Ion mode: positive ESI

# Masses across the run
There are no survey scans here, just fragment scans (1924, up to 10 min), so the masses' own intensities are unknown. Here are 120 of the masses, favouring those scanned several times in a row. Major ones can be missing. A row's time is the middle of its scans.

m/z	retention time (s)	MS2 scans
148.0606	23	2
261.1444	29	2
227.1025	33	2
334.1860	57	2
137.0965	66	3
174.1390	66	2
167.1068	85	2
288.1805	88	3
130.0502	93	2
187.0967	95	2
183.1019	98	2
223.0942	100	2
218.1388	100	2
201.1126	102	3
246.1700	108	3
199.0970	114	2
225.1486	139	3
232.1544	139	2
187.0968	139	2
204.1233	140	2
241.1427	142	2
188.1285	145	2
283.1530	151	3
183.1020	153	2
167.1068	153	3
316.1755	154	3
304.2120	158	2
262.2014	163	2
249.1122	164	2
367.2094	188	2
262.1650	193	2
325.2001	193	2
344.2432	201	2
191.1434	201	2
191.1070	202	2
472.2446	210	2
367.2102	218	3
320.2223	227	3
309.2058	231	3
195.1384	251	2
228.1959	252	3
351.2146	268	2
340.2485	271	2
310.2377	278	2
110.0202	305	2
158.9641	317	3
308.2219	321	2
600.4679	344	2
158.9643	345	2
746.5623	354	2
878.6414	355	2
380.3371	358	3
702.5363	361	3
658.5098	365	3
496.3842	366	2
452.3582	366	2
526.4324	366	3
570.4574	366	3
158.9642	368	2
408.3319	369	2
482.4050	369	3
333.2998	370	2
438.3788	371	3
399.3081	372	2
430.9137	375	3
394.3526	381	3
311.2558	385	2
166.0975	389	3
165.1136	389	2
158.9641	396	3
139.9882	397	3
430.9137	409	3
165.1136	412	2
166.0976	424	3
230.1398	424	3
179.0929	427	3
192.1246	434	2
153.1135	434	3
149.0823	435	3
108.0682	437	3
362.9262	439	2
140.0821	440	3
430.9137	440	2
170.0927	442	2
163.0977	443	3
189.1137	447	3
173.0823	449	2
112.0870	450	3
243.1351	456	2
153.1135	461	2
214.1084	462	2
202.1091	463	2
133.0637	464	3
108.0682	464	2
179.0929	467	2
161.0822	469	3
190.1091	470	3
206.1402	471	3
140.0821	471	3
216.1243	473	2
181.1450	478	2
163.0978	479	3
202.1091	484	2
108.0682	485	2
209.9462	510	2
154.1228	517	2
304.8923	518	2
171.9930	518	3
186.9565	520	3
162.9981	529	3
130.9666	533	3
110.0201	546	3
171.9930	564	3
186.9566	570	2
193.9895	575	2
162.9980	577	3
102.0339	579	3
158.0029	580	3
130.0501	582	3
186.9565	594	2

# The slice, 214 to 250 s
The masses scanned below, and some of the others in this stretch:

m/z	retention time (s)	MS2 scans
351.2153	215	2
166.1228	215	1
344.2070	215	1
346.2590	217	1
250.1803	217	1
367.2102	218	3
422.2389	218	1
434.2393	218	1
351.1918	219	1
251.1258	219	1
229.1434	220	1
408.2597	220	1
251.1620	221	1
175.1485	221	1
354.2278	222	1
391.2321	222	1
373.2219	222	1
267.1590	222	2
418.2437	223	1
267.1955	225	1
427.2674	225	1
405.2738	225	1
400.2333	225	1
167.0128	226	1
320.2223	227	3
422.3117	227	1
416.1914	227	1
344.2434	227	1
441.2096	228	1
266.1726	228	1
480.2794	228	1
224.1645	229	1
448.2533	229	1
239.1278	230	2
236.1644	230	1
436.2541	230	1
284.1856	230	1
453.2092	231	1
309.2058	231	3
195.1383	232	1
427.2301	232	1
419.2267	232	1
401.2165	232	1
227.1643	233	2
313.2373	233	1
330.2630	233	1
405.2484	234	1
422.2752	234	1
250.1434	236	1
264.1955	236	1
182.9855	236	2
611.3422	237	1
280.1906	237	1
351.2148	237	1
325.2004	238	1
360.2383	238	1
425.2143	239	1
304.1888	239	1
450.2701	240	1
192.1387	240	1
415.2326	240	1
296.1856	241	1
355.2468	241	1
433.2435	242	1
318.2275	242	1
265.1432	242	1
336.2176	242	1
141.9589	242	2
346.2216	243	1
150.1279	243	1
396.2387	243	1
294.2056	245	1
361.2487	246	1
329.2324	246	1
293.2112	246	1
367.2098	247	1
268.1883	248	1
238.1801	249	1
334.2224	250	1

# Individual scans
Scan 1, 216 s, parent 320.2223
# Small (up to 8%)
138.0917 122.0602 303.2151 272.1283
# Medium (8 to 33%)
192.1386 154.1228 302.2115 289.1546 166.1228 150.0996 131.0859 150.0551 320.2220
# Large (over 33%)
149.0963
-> The ion is C19H30NO3+. Confidence 0.99.
Peak assignments: m/z 122.0602 C7H8NO+; m/z 131.0859 C10H11+; m/z 138.0917 C8H12NO+; m/z 149.0963 C10H13O+; m/z 150.0551 C8H8NO2+; m/z 154.1228 C9H16NO+; m/z 166.1228 C10H16NO+; m/z 192.1386 C12H18NO+; m/z 302.2115 C19H28NO2+ loss of H2O; m/z 320.2220 C19H30NO3+ precursor

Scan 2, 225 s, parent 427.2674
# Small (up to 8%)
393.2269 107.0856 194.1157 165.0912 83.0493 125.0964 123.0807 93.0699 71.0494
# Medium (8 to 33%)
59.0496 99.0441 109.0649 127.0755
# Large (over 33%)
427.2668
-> Probably MG 18:1;O3, C21H40O7, as [M+Na]+. Another ion of the same compound would help confirm this. Confidence 0.74.
Peak assignments: m/z 59.0496 C3H7O+; m/z 71.0494 C4H7O+; m/z 83.0493 C5H7O+; m/z 93.0699 C7H9+; m/z 99.0441 C5H7O2+; m/z 107.0856 C8H11+; m/z 109.0649 C7H9O+; m/z 123.0807 C8H11O+; m/z 125.0964 C8H13O+; m/z 127.0755 C7H11O2+; m/z 165.0912 C10H13O2+; m/z 427.2668 C21H40NaO7+ precursor

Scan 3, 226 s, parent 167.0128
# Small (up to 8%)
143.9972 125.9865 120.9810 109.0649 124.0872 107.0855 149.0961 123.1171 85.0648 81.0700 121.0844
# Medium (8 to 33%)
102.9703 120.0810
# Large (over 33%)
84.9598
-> Reads as calcium adduct ion (CaC5H7N2O2+). Confidence 0.86.

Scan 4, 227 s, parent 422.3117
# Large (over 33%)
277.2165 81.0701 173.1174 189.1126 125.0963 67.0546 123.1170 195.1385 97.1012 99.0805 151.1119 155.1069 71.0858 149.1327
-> Comes out with scan 2, and together they fit one molecule, C21H40O7, as [M+Na]+ there and [M+NH4]+ here. So this ion is probably C21H44NO7+.
Peak assignments: m/z 67.0546 C5H7+; m/z 71.0858 C5H11+; m/z 81.0701 C6H9+; m/z 97.1012 C7H13+; m/z 99.0805 C6H11O+; m/z 123.1170 C9H15+; m/z 125.0963 C8H13O+; m/z 149.1327 C11H17+; m/z 151.1119 C10H15O+; m/z 155.1069 C9H15O2+; m/z 173.1174 C9H17O3+; m/z 189.1126 C9H17O4+; m/z 195.1385 C12H19O2+; m/z 277.2165 C18H29O2+

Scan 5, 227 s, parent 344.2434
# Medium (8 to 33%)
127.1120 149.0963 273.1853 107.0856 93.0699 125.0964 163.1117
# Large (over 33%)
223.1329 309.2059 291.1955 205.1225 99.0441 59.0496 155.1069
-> C18H34NO5+; most likely C18H30O5 as [M+NH4]+. No structure assigned. Confidence 0.88.
Peak assignments: m/z 59.0496 C3H7O+; m/z 93.0699 C7H9+; m/z 99.0441 C5H7O2+; m/z 107.0856 C8H11+; m/z 125.0964 C8H13O+; m/z 127.1120 C8H15O+; m/z 149.0963 C10H13O+; m/z 155.1069 C9H15O2+; m/z 163.1117 C11H15O+; m/z 273.1853 C18H25O2+; m/z 291.1955 C18H27O3+ loss of 2 H2O + NH3; m/z 309.2059 C18H29O4+ loss of H2O + NH3

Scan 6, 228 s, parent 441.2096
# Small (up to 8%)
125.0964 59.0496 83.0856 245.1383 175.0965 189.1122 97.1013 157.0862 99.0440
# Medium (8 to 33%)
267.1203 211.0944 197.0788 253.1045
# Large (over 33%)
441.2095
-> Tentative composition C20H34NaO9+.
Peak assignments: m/z 59.0496 C3H7O+; m/z 83.0856 C6H11+; m/z 97.1013 C7H13+; m/z 99.0440 C5H7O2+; m/z 125.0964 C8H13O+; m/z 157.0862 C8H13O3+; m/z 175.0965 C8H15O4+; m/z 189.1122 C9H17O4+; m/z 197.0788 C8H14NaO4+; m/z 211.0944 C9H16NaO4+; m/z 245.1383 C12H21O5+; m/z 253.1045 C11H18NaO5+; m/z 267.1203 C12H20NaO5+; m/z 441.2095 C20H34NaO9+ precursor

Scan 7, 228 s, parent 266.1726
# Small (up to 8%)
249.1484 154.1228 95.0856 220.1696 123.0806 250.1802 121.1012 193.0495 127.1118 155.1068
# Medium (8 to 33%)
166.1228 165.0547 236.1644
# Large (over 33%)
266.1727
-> Low-mass fragments fit 155.1068 C9H15O2+, 154.1228 C9H16NO+, 127.1118 C8H15O+, 95.0856 C7H11+. Formula: undetermined. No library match.

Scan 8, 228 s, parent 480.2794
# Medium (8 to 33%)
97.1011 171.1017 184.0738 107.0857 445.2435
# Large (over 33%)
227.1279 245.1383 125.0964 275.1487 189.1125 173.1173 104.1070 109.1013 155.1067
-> The ion is C22H42NO10+. Confidence 1.00.
Peak assignments: m/z 97.1011 C7H13+; m/z 107.0857 C8H11+; m/z 109.1013 C8H13+; m/z 125.0964 C8H13O+; m/z 155.1067 C9H15O2+; m/z 171.1017 C9H15O3+; m/z 173.1173 C9H17O3+; m/z 189.1125 C9H17O4+; m/z 227.1279 C12H19O4+; m/z 245.1383 C12H21O5+; m/z 275.1487 C13H23O6+; m/z 445.2435 C22H37O9+ loss of H2O + NH3

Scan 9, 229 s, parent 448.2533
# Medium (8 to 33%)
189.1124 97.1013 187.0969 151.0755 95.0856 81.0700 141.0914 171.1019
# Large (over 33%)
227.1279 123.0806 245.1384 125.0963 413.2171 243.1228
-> Tentative composition C21H38NO9+.
Peak assignments: m/z 81.0700 C6H9+; m/z 95.0856 C7H11+; m/z 97.1013 C7H13+; m/z 123.0806 C8H11O+; m/z 125.0963 C8H13O+; m/z 141.0914 C8H13O2+; m/z 151.0755 C9H11O2+; m/z 171.1019 C9H15O3+; m/z 187.0969 C9H15O4+; m/z 189.1124 C9H17O4+; m/z 227.1279 C12H19O4+; m/z 243.1228 C12H19O5+; m/z 245.1384 C12H21O5+; m/z 413.2171 C21H33O8+ loss of H2O + NH3

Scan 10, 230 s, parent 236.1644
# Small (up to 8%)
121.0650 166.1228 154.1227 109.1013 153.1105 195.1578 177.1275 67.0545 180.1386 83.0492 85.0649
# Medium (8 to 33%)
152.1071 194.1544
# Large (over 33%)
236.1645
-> The ion is C14H22NO2+. Confidence 0.99.
Peak assignments: m/z 67.0545 C5H7+; m/z 83.0492 C5H7O+; m/z 85.0649 C5H9O+; m/z 109.1013 C8H13+; m/z 121.0650 C8H9O+; m/z 152.1071 C9H14NO+ loss of C5H8O; m/z 154.1227 C9H16NO+ loss of C5H6O; m/z 166.1228 C10H16NO+ loss of C4H6O; m/z 177.1275 C12H17O+ loss of C2H5NO; m/z 180.1386 C11H18NO+ loss of C3H4O; m/z 194.1544 C12H20NO+ loss of C2H2O; m/z 236.1645 C14H22NO2+ precursor

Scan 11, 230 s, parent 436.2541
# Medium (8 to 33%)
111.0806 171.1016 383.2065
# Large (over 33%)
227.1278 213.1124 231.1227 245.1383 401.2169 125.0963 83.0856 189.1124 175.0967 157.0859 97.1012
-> Tentative composition C20H38NO9+.
Peak assignments: m/z 83.0856 C6H11+; m/z 97.1012 C7H13+; m/z 111.0806 C7H11O+; m/z 125.0963 C8H13O+; m/z 157.0859 C8H13O3+; m/z 171.1016 C9H15O3+; m/z 175.0967 C8H15O4+; m/z 189.1124 C9H17O4+; m/z 213.1124 C11H17O4+; m/z 227.1278 C12H19O4+; m/z 231.1227 C11H19O5+; m/z 245.1383 C12H21O5+; m/z 383.2065 C20H31O7+ loss of 2 H2O + NH3; m/z 401.2169 C20H33O8+ loss of H2O + NH3

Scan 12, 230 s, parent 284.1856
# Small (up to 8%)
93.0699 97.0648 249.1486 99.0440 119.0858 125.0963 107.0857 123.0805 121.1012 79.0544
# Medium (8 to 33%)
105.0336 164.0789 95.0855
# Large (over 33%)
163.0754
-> C15H26NO4+; most likely C15H22O4 as [M+NH4]+. No structure assigned. Some main peaks are unassigned, so the spectrum may be mixed.

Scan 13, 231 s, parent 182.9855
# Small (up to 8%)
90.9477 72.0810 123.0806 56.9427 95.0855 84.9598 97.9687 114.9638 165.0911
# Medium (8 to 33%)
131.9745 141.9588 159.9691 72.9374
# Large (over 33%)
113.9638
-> Reads as inorganic or metal-containing ion. Confidence 0.80.

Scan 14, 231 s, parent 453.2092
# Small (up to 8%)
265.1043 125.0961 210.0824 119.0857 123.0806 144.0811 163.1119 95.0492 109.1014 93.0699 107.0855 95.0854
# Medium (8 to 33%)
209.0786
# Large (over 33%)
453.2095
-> Tentative composition C21H34NaO9+. Confidence 0.58.
Peak assignments: m/z 93.0699 C7H9+; m/z 95.0492 C6H7O+; m/z 95.0854 C7H11+; m/z 107.0855 C8H11+; m/z 109.1014 C8H13+; m/z 119.0857 C9H11+; m/z 123.0806 C8H11O+; m/z 125.0961 C8H13O+; m/z 163.1119 C11H15O+; m/z 209.0786 C9H14NaO4+; m/z 265.1043 C12H18NaO5+; m/z 453.2095 C21H34NaO9+ precursor

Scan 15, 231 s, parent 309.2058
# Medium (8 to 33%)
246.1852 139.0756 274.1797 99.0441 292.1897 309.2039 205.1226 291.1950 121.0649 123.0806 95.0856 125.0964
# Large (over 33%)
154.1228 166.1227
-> Elutes with scan 5, and the two masses fit one molecule, C18H30O5, as [M+NH4]+ there and [M+H-H2O]+ here. So this ion is probably C18H29O4+.

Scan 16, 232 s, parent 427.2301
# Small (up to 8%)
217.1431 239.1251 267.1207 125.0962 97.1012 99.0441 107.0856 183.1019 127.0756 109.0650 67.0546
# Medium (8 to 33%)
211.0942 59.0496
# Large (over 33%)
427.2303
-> Tentative composition C20H36NaO8+.
Peak assignments: m/z 59.0496 C3H7O+; m/z 67.0546 C5H7+; m/z 97.1012 C7H13+; m/z 99.0441 C5H7O2+; m/z 107.0856 C8H11+; m/z 109.0650 C7H9O+; m/z 125.0962 C8H13O+; m/z 127.0756 C7H11O2+; m/z 183.1019 C10H15O3+; m/z 211.0942 C9H16NaO4+; m/z 217.1431 C11H21O4+; m/z 239.1251 C11H20NaO4+; m/z 267.1207 C12H20NaO5+; m/z 427.2303 C20H36NaO8+ precursor

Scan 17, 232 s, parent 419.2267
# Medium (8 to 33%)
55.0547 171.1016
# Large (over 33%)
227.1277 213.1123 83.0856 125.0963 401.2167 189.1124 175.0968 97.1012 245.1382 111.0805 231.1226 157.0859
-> Tentative composition C20H35O9+.
Peak assignments: m/z 55.0547 C4H7+; m/z 83.0856 C6H11+; m/z 97.1012 C7H13+; m/z 111.0805 C7H11O+; m/z 125.0963 C8H13O+; m/z 157.0859 C8H13O3+; m/z 171.1016 C9H15O3+; m/z 175.0968 C8H15O4+; m/z 189.1124 C9H17O4+; m/z 213.1123 C11H17O4+; m/z 227.1277 C12H19O4+; m/z 231.1226 C11H19O5+; m/z 245.1382 C12H21O5+; m/z 401.2167 C20H33O8+ loss of H2O

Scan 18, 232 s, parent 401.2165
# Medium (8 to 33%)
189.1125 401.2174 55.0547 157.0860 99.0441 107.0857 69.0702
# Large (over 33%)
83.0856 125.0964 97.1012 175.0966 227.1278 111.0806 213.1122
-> Tentative composition C20H33O8+. Confidence 0.70.
Peak assignments: m/z 55.0547 C4H7+; m/z 69.0702 C5H9+; m/z 83.0856 C6H11+; m/z 97.1012 C7H13+; m/z 99.0441 C5H7O2+; m/z 107.0857 C8H11+; m/z 111.0806 C7H11O+; m/z 125.0964 C8H13O+; m/z 157.0860 C8H13O3+; m/z 175.0966 C8H15O4+; m/z 189.1125 C9H17O4+; m/z 213.1122 C11H17O4+; m/z 227.1278 C12H19O4+; m/z 401.2174 C20H33O8+ precursor

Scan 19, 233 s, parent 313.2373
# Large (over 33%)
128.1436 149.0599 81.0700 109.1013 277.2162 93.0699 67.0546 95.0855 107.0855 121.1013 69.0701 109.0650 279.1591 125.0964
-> C18H33O4+; most likely C18H32O4 as [M+H]+. No structure assigned. Confidence 0.78.
Peak assignments: m/z 67.0546 C5H7+; m/z 69.0701 C5H9+; m/z 81.0700 C6H9+; m/z 93.0699 C7H9+; m/z 95.0855 C7H11+; m/z 107.0855 C8H11+; m/z 109.0650 C7H9O+; m/z 109.1013 C8H13+; m/z 121.1013 C9H13+; m/z 125.0964 C8H13O+; m/z 149.0599 C9H9O2+; m/z 277.2162 C18H29O2+ loss of 2 H2O

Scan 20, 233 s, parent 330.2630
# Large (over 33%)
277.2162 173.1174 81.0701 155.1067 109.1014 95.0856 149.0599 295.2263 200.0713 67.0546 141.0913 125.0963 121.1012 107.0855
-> Comes out with scan 19, and together they fit one molecule, C18H32O4, as [M+H]+ there and [M+NH4]+ here. The ion is then C18H36NO4+.
Peak assignments: m/z 67.0546 C5H7+; m/z 81.0701 C6H9+; m/z 95.0856 C7H11+; m/z 107.0855 C8H11+; m/z 109.1014 C8H13+; m/z 121.1012 C9H13+; m/z 125.0963 C8H13O+; m/z 141.0913 C8H13O2+; m/z 149.0599 C9H9O2+; m/z 155.1067 C9H15O2+; m/z 173.1174 C9H17O3+; m/z 277.2162 C18H29O2+ loss of 2 H2O + NH3; m/z 295.2263 C18H31O3+ loss of H2O + NH3

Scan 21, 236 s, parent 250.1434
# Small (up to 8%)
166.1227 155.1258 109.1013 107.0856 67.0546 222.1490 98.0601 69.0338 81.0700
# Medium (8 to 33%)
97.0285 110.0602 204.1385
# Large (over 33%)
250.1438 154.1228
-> The ion is C14H20NO3+. Confidence 0.99.
Peak assignments: m/z 67.0546 C5H7+; m/z 69.0338 C4H5O+; m/z 81.0700 C6H9+; m/z 97.0285 C5H5O2+; m/z 98.0601 C5H8NO+; m/z 107.0856 C8H11+; m/z 109.1013 C8H13+; m/z 110.0602 C6H8NO+; m/z 154.1228 C9H16NO+ loss of C5H4O2; m/z 166.1227 C10H16NO+ loss of C4H4O2; m/z 204.1385 C13H18NO+ loss of CH2O2; m/z 222.1490 C13H20NO2+ loss of CO; m/z 250.1438 C14H20NO3+ precursor

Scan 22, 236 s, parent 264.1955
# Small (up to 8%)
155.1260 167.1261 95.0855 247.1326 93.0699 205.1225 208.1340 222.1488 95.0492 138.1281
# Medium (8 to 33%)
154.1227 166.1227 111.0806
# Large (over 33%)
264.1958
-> The ion is C16H26NO2+. Confidence 0.99.
Peak assignments: m/z 93.0699 C7H9+; m/z 95.0492 C6H7O+; m/z 95.0855 C7H11+; m/z 111.0806 C7H11O+; m/z 138.1281 C9H16N+; m/z 154.1227 C9H16NO+; m/z 166.1227 C10H16NO+ loss of C6H10O; m/z 205.1225 C13H17O2+ loss of C3H9N; m/z 208.1340 C12H18NO2+ loss of C4H8; m/z 222.1488 C13H20NO2+ loss of C3H6; m/z 264.1958 C16H26NO2+ precursor

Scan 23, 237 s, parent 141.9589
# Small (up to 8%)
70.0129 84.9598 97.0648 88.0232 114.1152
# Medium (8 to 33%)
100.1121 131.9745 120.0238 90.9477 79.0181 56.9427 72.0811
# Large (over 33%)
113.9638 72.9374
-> Reads as inorganic or metal-containing ion. Confidence 0.80.

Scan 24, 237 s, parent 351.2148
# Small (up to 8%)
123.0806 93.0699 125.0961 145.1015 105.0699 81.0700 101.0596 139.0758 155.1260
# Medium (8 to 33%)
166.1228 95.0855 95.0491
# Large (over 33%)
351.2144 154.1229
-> Low-mass fragments fit 166.1228 C10H16NO+, 154.1229 C9H16NO+, 145.1015 C11H13+, 139.0758 C8H11O2+, 125.0961 C8H13O+, 123.0806 C8H11O+, 105.0699 C8H9+, 101.0596 C5H9O2+, 95.0855 C7H11+, 95.0491 C6H7O+, 93.0699 C7H9+, 81.0700 C6H9+. Formula: undetermined. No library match.

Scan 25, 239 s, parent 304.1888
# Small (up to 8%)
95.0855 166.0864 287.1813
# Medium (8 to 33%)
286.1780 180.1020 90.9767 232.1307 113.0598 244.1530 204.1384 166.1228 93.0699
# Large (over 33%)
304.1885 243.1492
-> Mass differences fit H2O to 286.1780. Low-mass fragments fit 166.1228 C10H16NO+, 113.0598 C6H9O2+, 95.0855 C7H11+, 93.0699 C7H9+. Formula: undetermined. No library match.

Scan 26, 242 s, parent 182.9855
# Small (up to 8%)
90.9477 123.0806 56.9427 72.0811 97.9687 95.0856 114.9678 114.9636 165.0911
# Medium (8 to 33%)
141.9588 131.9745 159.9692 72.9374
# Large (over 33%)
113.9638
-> Reads as inorganic or metal-containing ion. Confidence 0.80.

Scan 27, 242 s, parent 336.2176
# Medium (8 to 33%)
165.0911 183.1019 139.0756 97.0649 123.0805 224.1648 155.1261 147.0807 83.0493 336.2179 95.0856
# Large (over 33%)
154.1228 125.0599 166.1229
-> C19H30NO4+; most likely C19H29NO4 as [M+H]+. No structure assigned. Confidence 0.79.
Peak assignments: m/z 83.0493 C5H7O+; m/z 95.0856 C7H11+; m/z 97.0649 C6H9O+; m/z 123.0805 C8H11O+; m/z 125.0599 C7H9O2+; m/z 139.0756 C8H11O2+; m/z 147.0807 C10H11O+; m/z 154.1228 C9H16NO+; m/z 165.0911 C10H13O2+; m/z 166.1229 C10H16NO+; m/z 183.1019 C10H15O3+; m/z 224.1648 C13H22NO2+; m/z 336.2179 C19H30NO4+ precursor

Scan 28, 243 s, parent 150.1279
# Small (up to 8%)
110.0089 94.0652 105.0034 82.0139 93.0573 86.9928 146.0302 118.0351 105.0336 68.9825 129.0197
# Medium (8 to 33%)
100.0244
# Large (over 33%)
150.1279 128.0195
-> Tentative composition C10H16N+. The call may need more than this one scan.

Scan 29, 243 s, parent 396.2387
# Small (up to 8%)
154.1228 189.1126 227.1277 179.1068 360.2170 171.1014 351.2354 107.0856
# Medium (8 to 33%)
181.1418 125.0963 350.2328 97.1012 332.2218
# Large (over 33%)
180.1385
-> Tentative composition C21H34NO6+. Confidence 0.51.
Peak assignments: m/z 97.1012 C7H13+; m/z 125.0963 C8H13O+; m/z 154.1228 C9H16NO+; m/z 179.1068 C11H15O2+; m/z 180.1385 C11H18NO+; m/z 189.1126 C9H17O4+; m/z 227.1277 C12H19O4+; m/z 332.2218 C20H30NO3+ loss of CH2O2 + H2O; m/z 350.2328 C20H32NO4+ loss of CH2O2

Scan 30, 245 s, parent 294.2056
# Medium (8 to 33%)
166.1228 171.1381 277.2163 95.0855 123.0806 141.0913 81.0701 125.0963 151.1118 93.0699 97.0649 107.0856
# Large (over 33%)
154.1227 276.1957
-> Tentative composition C17H28NO3+. Another ion of the same compound would help confirm this. Confidence 0.82.
Peak assignments: m/z 81.0701 C6H9+; m/z 93.0699 C7H9+; m/z 95.0855 C7H11+; m/z 97.0649 C6H9O+; m/z 107.0856 C8H11+; m/z 123.0806 C8H11O+; m/z 125.0963 C8H13O+; m/z 141.0913 C8H13O2+; m/z 151.1118 C10H15O+; m/z 154.1227 C9H16NO+; m/z 166.1228 C10H16NO+; m/z 171.1381 C10H19O2+; m/z 276.1957 C17H26NO2+ loss of H2O

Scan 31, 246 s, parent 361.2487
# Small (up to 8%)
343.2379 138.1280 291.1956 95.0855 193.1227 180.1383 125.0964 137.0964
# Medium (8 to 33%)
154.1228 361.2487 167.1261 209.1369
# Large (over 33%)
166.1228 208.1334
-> C21H33N2O3+; most likely C21H32N2O3 as [M+H]+. No structure assigned. Confidence 0.94.
Peak assignments: m/z 138.1280 C9H16N+; m/z 154.1228 C9H16NO+; m/z 166.1228 C10H16NO+; m/z 208.1334 C12H18NO2+; m/z 291.1956 C18H27O3+ loss of C3H6N2; m/z 343.2379 C21H31N2O2+ loss of H2O; m/z 361.2487 C21H33N2O3+ precursor

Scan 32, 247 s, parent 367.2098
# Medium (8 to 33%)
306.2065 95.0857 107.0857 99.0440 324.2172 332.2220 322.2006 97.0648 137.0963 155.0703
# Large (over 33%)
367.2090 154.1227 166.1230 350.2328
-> Tentative composition C18H32NaO6+. This scan alone may not settle the call.

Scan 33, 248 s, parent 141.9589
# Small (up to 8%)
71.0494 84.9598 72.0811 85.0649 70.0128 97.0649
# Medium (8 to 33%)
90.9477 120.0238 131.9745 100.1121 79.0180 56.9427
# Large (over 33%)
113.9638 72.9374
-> Reads as inorganic or metal-containing ion. Confidence 0.80.

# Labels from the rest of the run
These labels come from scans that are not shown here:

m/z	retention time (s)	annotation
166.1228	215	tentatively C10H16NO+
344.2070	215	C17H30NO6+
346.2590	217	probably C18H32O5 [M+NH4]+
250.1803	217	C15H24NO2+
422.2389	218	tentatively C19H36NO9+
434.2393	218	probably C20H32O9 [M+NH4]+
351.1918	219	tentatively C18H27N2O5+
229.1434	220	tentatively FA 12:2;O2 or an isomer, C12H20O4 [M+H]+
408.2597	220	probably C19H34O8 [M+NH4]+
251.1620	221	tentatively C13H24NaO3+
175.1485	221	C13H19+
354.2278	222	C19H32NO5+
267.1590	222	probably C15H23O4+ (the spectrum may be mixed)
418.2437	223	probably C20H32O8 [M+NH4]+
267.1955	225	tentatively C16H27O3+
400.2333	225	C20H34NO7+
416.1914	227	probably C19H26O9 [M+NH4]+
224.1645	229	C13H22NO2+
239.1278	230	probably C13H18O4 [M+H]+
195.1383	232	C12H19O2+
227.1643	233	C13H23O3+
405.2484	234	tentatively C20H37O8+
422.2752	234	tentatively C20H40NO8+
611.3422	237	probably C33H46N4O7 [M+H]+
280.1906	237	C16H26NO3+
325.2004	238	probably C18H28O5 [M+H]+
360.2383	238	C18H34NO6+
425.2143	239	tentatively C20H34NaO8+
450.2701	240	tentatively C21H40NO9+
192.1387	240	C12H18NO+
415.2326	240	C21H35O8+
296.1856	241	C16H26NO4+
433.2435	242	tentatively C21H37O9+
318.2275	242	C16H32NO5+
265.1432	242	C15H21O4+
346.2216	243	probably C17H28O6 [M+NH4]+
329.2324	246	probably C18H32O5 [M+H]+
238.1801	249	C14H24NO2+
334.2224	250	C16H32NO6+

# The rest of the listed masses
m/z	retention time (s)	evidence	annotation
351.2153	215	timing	probably [M+Na]+ of the molecule that gives 346.2590 (C18H32O5)
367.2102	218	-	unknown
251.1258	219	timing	probably [M+Na]+ of the molecule that gives 229.1434 (tentatively FA 12:2;O2 or an isomer)
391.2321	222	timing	probably [M+H]+ of the molecule that gives 408.2597 (C19H34O8)
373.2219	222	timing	probably [M+H-H2O]+ of the molecule that gives 408.2597 (C19H34O8)
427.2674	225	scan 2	likely MG 18:1;O3, C21H40O7 [M+Na]+
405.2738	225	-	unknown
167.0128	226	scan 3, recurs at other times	probably a calcium adduct ion (perhaps background, or a peak's tail)
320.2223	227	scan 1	C19H30NO3+
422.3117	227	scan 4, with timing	probably [M+NH4]+ of the molecule that gives 427.2674 (likely MG 18:1;O3)
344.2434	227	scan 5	probably C18H30O5 [M+NH4]+
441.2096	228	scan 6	tentatively C20H34NaO9+
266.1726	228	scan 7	unknown
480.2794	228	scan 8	C22H42NO10+
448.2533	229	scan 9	tentatively C21H38NO9+
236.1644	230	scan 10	C14H22NO2+
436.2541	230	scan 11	tentatively C20H38NO9+
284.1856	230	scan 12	probably C15H22O4 [M+NH4]+ (the spectrum may be mixed)
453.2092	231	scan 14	tentatively C21H34NaO9+
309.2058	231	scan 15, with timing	probably [M+H-H2O]+ of the molecule that gives 344.2434 (C18H30O5)
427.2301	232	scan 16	tentatively C20H36NaO8+
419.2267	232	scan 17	tentatively C20H35O9+
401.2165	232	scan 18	tentatively C20H33O8+
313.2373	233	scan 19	probably C18H32O4 [M+H]+
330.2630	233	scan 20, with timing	probably [M+NH4]+ of the molecule that gives 313.2373 (C18H32O4)
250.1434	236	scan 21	C14H20NO3+
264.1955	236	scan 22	C16H26NO2+
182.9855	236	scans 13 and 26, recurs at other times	probably an inorganic or metal-containing ion (perhaps background, or a peak's tail)
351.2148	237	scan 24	unknown
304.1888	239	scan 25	unknown
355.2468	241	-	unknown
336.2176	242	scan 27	probably C19H29NO4 [M+H]+
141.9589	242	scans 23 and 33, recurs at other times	probably an inorganic or metal-containing ion (perhaps background, or a peak's tail)
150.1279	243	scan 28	tentatively C10H16N+
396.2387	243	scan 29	tentatively C21H34NO6+
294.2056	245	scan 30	tentatively C17H28NO3+
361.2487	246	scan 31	probably C21H32N2O3 [M+H]+
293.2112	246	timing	probably [M+H-2H2O]+ of the molecule that gives 329.2324 (C18H32O5)
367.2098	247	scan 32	tentatively C18H32NaO6+
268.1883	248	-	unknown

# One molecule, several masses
- At 217 s, 2 masses probably come from one molecule, C18H32O5: 346.2590 [M+NH4]+ and 351.2153 [M+Na]+.
- At 220 s, 2 masses probably come from one molecule, tentatively FA 12:2;O2 or an isomer (C12H20O4): 229.1434 [M+H]+ and 251.1258 [M+Na]+.
- At 220 s, 3 masses probably come from one molecule, C19H34O8: 408.2597 [M+NH4]+, 391.2321 [M+H]+ and 373.2219 [M+H-H2O]+.
- At 225 s, 2 masses probably come from one molecule, likely MG 18:1;O3 (C21H40O7): 427.2674 [M+Na]+ and 422.3117 [M+NH4]+.
- At 227 s, 2 masses probably come from one molecule, C18H30O5: 344.2434 [M+NH4]+ and 309.2058 [M+H-H2O]+.
- At 233 s, 2 masses probably come from one molecule, C18H32O4: 313.2373 [M+H]+ and 330.2630 [M+NH4]+.
- At 246 s, 2 masses probably come from one molecule, C18H32O5: 329.2324 [M+H]+ and 293.2112 [M+H-2H2O]+.